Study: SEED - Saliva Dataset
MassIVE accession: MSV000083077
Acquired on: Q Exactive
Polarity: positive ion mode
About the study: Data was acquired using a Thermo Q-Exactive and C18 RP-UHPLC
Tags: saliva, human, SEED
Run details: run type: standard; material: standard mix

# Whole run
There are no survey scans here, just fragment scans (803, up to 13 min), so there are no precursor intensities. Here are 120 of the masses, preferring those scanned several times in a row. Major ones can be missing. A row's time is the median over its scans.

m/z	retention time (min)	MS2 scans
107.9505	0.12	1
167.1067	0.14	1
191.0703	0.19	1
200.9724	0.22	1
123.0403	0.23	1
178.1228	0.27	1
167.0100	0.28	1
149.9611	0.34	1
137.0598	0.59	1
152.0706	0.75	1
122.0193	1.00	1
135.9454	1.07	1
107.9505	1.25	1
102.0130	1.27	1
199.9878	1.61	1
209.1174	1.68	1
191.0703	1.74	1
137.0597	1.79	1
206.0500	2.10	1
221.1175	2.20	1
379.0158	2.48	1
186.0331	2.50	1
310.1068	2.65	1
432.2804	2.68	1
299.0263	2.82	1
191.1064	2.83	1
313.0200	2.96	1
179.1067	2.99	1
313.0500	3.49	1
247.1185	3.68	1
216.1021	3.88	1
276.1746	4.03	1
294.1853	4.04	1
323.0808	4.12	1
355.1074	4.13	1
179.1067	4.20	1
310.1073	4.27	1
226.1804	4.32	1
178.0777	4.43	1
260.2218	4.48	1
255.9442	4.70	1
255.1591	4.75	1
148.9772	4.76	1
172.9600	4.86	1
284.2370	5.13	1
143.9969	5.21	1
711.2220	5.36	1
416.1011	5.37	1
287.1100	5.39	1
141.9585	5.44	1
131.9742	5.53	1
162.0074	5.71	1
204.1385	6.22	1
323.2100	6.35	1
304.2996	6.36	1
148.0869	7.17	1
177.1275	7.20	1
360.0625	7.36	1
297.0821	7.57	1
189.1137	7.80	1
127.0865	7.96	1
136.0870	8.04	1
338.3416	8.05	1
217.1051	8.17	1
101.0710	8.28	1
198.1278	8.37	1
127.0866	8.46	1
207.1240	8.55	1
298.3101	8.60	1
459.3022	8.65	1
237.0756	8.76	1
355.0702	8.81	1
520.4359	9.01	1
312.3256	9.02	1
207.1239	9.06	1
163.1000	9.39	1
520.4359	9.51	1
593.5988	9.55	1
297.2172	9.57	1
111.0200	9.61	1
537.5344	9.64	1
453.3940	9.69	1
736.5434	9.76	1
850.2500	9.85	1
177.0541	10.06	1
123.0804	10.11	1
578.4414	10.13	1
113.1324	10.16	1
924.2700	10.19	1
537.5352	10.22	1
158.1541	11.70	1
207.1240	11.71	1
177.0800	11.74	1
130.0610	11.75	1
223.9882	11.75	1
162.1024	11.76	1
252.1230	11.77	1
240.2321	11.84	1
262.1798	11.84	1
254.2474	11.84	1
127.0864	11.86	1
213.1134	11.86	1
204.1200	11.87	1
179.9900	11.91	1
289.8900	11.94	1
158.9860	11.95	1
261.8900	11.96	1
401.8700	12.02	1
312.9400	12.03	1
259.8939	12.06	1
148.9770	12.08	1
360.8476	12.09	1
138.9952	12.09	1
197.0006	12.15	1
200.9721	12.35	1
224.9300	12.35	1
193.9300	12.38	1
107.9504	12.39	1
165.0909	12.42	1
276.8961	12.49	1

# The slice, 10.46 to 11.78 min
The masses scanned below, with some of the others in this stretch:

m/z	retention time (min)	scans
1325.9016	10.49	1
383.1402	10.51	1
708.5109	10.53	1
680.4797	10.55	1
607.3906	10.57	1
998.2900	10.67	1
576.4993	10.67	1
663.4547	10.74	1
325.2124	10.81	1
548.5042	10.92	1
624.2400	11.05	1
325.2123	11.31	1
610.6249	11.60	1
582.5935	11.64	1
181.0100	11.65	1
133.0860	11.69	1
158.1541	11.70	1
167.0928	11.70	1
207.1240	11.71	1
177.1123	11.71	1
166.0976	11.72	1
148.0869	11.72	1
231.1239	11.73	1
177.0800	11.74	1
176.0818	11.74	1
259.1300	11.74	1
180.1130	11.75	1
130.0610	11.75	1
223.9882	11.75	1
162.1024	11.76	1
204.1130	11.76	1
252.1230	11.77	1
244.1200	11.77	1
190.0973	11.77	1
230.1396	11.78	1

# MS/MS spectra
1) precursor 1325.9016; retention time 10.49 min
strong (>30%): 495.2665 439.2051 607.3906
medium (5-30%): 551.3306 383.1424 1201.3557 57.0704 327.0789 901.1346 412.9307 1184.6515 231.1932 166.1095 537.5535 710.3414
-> Likely Tris(2,4-di-tert-butylphenyl)phosphate, CC(C)(C)c1ccc(OP(=O)(Oc2ccc(C(C)(C)C)cc2C(C)(C)C)Oc2ccc(C(C)(C)C)cc2C(C)(C)C)c(C(C)(C)C)c1 (C42H63O4P, [2M+H]+). Confidence 0.77. Likely class: Organic phosphoric acids and derivatives. This ion alone may not settle the call.
Assigned peaks: 57.0704: C4H9+ (*C(C)(C)C)

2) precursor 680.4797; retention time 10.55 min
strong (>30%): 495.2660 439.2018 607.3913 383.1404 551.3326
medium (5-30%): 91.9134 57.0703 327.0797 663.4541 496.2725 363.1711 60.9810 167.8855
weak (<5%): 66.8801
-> Appears at about the same time as scan 1, and together they fit one molecule, C42H63O4P, as [2M+H]+ there and [M+NH4]+ here. Likely Tris(2,4-di-tert-butylphenyl)phosphate, CC(C)(C)c1ccc(OP(=O)(Oc2ccc(C(C)(C)C)cc2C(C)(C)C)Oc2ccc(C(C)(C)C)cc2C(C)(C)C)c(C(C)(C)C)c1 (C42H63O4P, [M+NH4]+). Confidence 0.83.
Assigned peaks: 663.4541: C42H64O4P+ (NH3 lost); 607.3913: C38H56O4P+ (C4H11N lost); 495.2660: C30H40O4P+; 439.2018: C26H32O4P+; 383.1404: C22H24O4P+; 363.1711: C20H28O4P+; 57.0703: C4H9+ (*C(C)(C)C)
Structure candidates for C42H63O4P [M+NH4]+, most likely first: Tris(2,4-di-tert-butylphenyl)phosphate, CC(C)(C)c1ccc(OP(=O)(Oc2ccc(C(C)(C)C)cc2C(C)(C)C)Oc2ccc(C(C)(C)C)cc2C(C)(C)C)c(C(C)(C)C)c1, p=0.83; not listed, p=0.17

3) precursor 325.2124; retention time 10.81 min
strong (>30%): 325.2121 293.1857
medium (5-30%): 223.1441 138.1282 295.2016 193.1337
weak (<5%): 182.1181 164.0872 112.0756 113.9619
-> Ion C17H29N2O4+, likely [M+H]+ of C17H28N2O4; structure open. Confidence 0.83.
Assigned peaks: 325.2121: C17H29N2O4+ (precursor); 295.2016: C16H27N2O3+ (CH2O lost); 293.1857: C16H25N2O3+ (CH4O lost); 223.1441: C12H19N2O2+; 193.1337: C11H17N2O+; 182.1181: C10H16NO2+; 138.1282: C9H16N+; 112.0756: C6H10NO+

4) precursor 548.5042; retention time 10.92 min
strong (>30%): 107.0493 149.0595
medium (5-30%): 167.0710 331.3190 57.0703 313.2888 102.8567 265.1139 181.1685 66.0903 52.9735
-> Likely Irganox 1076, CCCCCCCCCCCCCCCCCCOC(=O)CCc1cc(C(C)(C)C)c(O)c(C(C)(C)C)c1 or a close isomer (C35H62O3, [M+NH4]+). Confidence 0.81.
Assigned peaks: 167.0710: C9H11O3+; 149.0595: C9H9O2+; 107.0493: C7H7O+; 57.0703: C4H9+
Structure candidates for C35H62O3 [M+NH4]+, most likely first: Irganox 1076, CCCCCCCCCCCCCCCCCCOC(=O)CCc1cc(C(C)(C)C)c(O)c(C(C)(C)C)c1, p=0.29; hexacosyl 3-(4-hydroxyphenyl)propanoate, CCCCCCCCCCCCCCCCCCCCCCCCCCOC(=O)CCc1ccc(O)cc1, p=0.23; not listed, p=0.48

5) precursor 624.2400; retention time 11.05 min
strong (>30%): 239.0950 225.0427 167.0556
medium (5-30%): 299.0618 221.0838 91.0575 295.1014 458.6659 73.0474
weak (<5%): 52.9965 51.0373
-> Likely siloxane background ion. Confidence 0.95.

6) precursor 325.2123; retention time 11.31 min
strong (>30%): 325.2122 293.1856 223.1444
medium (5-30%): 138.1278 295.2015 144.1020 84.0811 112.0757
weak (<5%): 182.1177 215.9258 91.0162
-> Ion C17H29N2O4+, likely [M+H]+ of C17H28N2O4; structure open. Confidence 0.84.
Assigned peaks: 325.2122: C17H29N2O4+ (precursor); 295.2015: C16H27N2O3+ (CH2O lost); 293.1856: C16H25N2O3+ (CH4O lost); 223.1444: C12H19N2O2+; 182.1177: C10H16NO2+; 144.1020: C7H14NO2+; 138.1278: C9H16N+; 112.0757: C6H10NO+; 84.0811: C5H10N+

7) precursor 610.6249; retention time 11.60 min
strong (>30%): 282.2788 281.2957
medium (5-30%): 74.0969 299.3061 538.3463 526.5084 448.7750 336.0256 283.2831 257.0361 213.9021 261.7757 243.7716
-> Ranked ion formulas (unconfirmed): C38H80N3O2+ 0.63. Top candidate: [M+H]+ of C38H79N3O2. Under C38H80N3O2+: fragment formulas: 299.3061 C18H39N2O+, 282.2788 C18H36NO+, 281.2957 C18H37N2+, 74.0969 C4H12N+.

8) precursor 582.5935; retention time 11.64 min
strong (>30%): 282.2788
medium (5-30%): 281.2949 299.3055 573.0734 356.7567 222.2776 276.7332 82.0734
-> Tentative composition C36H76N3O2+. Confidence 0.51.
Assigned peaks: 299.3055: C18H39N2O+; 282.2788: C18H36NO+; 281.2949: C18H37N2+
Structure candidates for C36H72N2O2 [M+NH4]+, most likely first: N-[2-(hexadecanoylamino)ethyl]octadecanamide, CCCCCCCCCCCCCCCCCC(=O)NCCNC(=O)CCCCCCCCCCCCCCC, p=0.43; not listed, p=0.57

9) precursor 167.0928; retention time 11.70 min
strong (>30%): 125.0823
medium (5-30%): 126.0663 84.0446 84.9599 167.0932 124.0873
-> Composition C7H11N4O+; not identified further. Confidence 0.98. Likely class: Organonitrogen compounds.
Assigned peaks: 167.0932: C7H11N4O+ (precursor); 126.0663: C5H8N3O+ (C2H3N lost); 125.0823: C5H9N4+ (C2H2O lost); 124.0873: C6H10N3+ (HNCO lost); 84.0446: C4H6NO+ (C3H5N3 lost)

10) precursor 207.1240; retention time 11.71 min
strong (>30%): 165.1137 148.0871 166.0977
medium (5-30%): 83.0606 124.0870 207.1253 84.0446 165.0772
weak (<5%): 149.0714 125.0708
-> Composition C10H15N4O+; not identified further. Confidence 0.95.
Assigned peaks: 207.1253: C10H15N4O+ (precursor); 166.0977: C8H12N3O+ (C2H3N lost); 165.1137: C8H13N4+ (C2H2O lost); 165.0772: C7H9N4O+ (C3H6 lost); 149.0714: C8H9N2O+ (C2H6N2 lost); 148.0871: C8H10N3+ (C2H5NO lost); 125.0708: C6H9N2O+ (C4H6N2 lost); 124.0870: C6H10N3+ (C4H5NO lost); 84.0446: C4H6NO+; 83.0606: C4H7N2+

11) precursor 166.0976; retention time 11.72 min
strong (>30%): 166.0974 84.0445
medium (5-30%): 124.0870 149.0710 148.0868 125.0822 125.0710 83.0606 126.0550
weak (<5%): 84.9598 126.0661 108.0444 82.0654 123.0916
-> Composition C8H12N3O+; not identified further. Confidence 1.00.
Assigned peaks: 166.0974: C8H12N3O+ (precursor); 149.0710: C8H9N2O+ (NH3 lost); 148.0868: C8H10N3+ (H2O lost); 126.0661: C5H8N3O+ (C3H4 lost); 125.0710: C6H9N2O+ (C2H3N lost); 124.0870: C6H10N3+ (C2H2O lost); 123.0916: C7H11N2+ (HNCO lost); 108.0444: C6H6NO+ (C2H6N2 lost); 84.0445: C4H6NO+ (C4H6N2 lost); 83.0606: C4H7N2+ (C4H5NO lost); 82.0654: C5H8N+ (C3H4N2O lost)

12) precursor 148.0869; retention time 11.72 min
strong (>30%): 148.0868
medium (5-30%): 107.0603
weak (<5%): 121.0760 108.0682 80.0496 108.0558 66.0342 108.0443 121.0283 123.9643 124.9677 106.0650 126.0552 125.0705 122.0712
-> Composition C8H10N3+; not identified further. Possibly formed in the source. Confidence 1.00.
Assigned peaks: 148.0868: C8H10N3+ (precursor); 122.0712: C6H8N3+ (C2H2 lost); 121.0760: C7H9N2+ (HCN lost); 108.0682: C6H8N2+•; 108.0558: C5H6N3+ (C3H4 lost); 107.0603: C6H7N2+ (C2H3N lost); 106.0650: C7H8N+ (CH2N2 lost); 80.0496: C5H6N+ (C3H4N2 lost); 66.0342: C4H4N+ (C4H6N2 lost)

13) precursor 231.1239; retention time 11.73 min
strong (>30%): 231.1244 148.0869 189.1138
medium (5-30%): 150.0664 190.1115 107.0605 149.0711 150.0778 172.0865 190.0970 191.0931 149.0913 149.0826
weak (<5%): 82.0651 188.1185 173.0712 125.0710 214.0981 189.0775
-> Ion C12H15N4O+, likely [M+H]+ of C12H14N4O; structure open. Confidence 0.86.
Assigned peaks: 231.1244: C12H15N4O+ (precursor); 214.0981: C12H12N3O+ (NH3 lost); 191.0931: C9H11N4O+ (C3H4 lost); 190.0970: C10H12N3O+ (C2H3N lost); 189.1138: C10H13N4+ (C2H2O lost); 189.0775: C9H9N4O+ (C3H6 lost); 188.1185: C11H14N3+ (HNCO lost); 173.0712: C10H9N2O+ (C2H6N2 lost); 172.0865: C10H10N3+ (C2H5NO lost); 150.0664: C7H8N3O+ (C5H7N lost); 149.0826: C7H9N4+ (C5H6O lost); 149.0711: C8H9N2O+ (C4H6N2 lost); 148.0869: C8H10N3+ (C4H5NO lost); 125.0710: C6H9N2O+; 107.0605: C6H7N2+; 82.0651: C5H8N+

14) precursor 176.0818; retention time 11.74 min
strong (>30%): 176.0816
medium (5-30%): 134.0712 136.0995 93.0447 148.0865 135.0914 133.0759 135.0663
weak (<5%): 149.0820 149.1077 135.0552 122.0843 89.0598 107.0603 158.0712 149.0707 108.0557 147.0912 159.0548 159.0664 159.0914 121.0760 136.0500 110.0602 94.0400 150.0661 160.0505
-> Composition C9H10N3O+; not identified further. Confidence 0.99.
Assigned peaks: 176.0816: C9H10N3O+ (precursor); 160.0505: C8H6N3O+ (CH4 lost); 159.0548: C9H7N2O+ (NH3 lost); 158.0712: C9H8N3+ (H2O lost); 150.0661: C7H8N3O+ (C2H2 lost); 149.0707: C8H9N2O+ (HCN lost); 148.0865: C8H10N3+ (CO lost); 136.0500: C6H6N3O+ (C3H4 lost); 135.0552: C7H7N2O+ (C2H3N lost); 134.0712: C7H8N3+ (C2H2O lost); 133.0759: C8H9N2+ (HNCO lost); 122.0843: C7H10N2+•; 121.0760: C7H9N2+ (C2HNO lost); 110.0602: C6H8NO+ (C3H2N2 lost); 108.0557: C5H6N3+ (C4H4O lost); 107.0603: C6H7N2+ (C3H3NO lost); 94.0400: C4H4N3+ (C5H6O lost); 93.0447: C5H5N2+ (C4H5NO lost)

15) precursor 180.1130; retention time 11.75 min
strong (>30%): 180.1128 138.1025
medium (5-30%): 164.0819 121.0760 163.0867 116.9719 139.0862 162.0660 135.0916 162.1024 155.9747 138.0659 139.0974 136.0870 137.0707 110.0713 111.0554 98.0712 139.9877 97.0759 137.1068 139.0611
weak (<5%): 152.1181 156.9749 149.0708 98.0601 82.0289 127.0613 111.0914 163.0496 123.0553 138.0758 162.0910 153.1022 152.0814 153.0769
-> Composition C9H14N3O+; not identified further. Confidence 0.99.
Assigned peaks: 180.1128: C9H14N3O+ (precursor); 164.0819: C8H10N3O+ (CH4 lost); 163.0867: C9H11N2O+ (NH3 lost); 162.1024: C9H12N3+ (H2O lost); 153.1022: C8H13N2O+ (HCN lost); 152.1181: C8H14N3+ (CO lost); 152.0814: C7H10N3O+ (C2H4 lost); 149.0708: C8H9N2O+ (CH5N lost); 139.0862: C7H11N2O+ (C2H3N lost); 138.1025: C7H12N3+ (C2H2O lost); 138.0659: C6H8N3O+ (C3H6 lost); 137.1068: C8H13N2+ (HNCO lost); 137.0707: C7H9N2O+ (C2H5N lost); 136.0870: C7H10N3+ (C2H4O lost); 135.0916: C8H11N2+ (CH3NO lost); 123.0553: C6H7N2O+ (C3H7N lost); 121.0760: C7H9N2+ (C2H5NO lost); 111.0914: C6H11N2+ (C3H3NO lost); 111.0554: C5H7N2O+ (C4H7N lost); 110.0713: C5H8N3+ (C4H6O lost); 98.0712: C4H8N3+ (C5H6O lost); 98.0601: C5H8NO+ (C4H6N2 lost); 97.0759: C5H9N2+ (C4H5NO lost); 82.0289: C4H4NO+ (C5H10N2 lost)

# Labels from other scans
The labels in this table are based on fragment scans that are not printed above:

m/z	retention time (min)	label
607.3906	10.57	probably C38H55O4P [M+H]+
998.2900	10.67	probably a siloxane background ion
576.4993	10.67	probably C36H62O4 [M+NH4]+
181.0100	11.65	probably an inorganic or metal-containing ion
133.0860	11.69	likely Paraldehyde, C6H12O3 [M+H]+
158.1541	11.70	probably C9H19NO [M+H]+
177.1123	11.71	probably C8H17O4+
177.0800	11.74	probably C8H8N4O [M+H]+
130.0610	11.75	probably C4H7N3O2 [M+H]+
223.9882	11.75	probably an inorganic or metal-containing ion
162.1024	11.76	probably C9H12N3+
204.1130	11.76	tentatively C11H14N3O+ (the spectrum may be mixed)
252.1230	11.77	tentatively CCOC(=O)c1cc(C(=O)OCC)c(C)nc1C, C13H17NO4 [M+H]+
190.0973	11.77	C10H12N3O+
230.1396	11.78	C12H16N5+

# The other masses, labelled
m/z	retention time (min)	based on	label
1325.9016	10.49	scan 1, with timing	probably [2M+H]+ of the molecule that gives 680.4797 (likely Tris(2,4-di-tert-butylphenyl)phosphate), usually a lab contaminant
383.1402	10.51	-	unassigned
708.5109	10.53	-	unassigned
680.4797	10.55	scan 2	likely Tris(2,4-di-tert-butylphenyl)phosphate, C42H63O4P [M+NH4]+, usually a lab contaminant
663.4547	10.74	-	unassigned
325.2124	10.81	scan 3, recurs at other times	probably C17H28N2O4 [M+H]+ (perhaps background, or a peak's tail)
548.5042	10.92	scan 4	likely Irganox 1076 or an isomer, C35H62O3 [M+NH4]+, usually a lab contaminant
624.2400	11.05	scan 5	probably a siloxane background ion
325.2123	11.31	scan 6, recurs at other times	probably C17H28N2O4 [M+H]+ (perhaps background, or a peak's tail)
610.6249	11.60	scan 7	unassigned
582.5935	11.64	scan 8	tentatively C36H76N3O2+
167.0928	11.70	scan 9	C7H11N4O+
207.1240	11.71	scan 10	C10H15N4O+
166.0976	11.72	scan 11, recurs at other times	C8H12N3O+ (perhaps background, or a peak's tail)
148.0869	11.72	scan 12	C8H10N3+
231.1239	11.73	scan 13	probably C12H14N4O [M+H]+
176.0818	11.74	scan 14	C9H10N3O+
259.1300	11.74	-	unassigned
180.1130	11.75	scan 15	C9H14N3O+
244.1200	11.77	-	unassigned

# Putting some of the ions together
- At 10.55 min, 2 masses probably come from one molecule, likely Tris(2,4-di-tert-butylphenyl)phosphate (C42H63O4P), usually a lab contaminant: 680.4797 [M+NH4]+ and 1325.9016 [2M+H]+.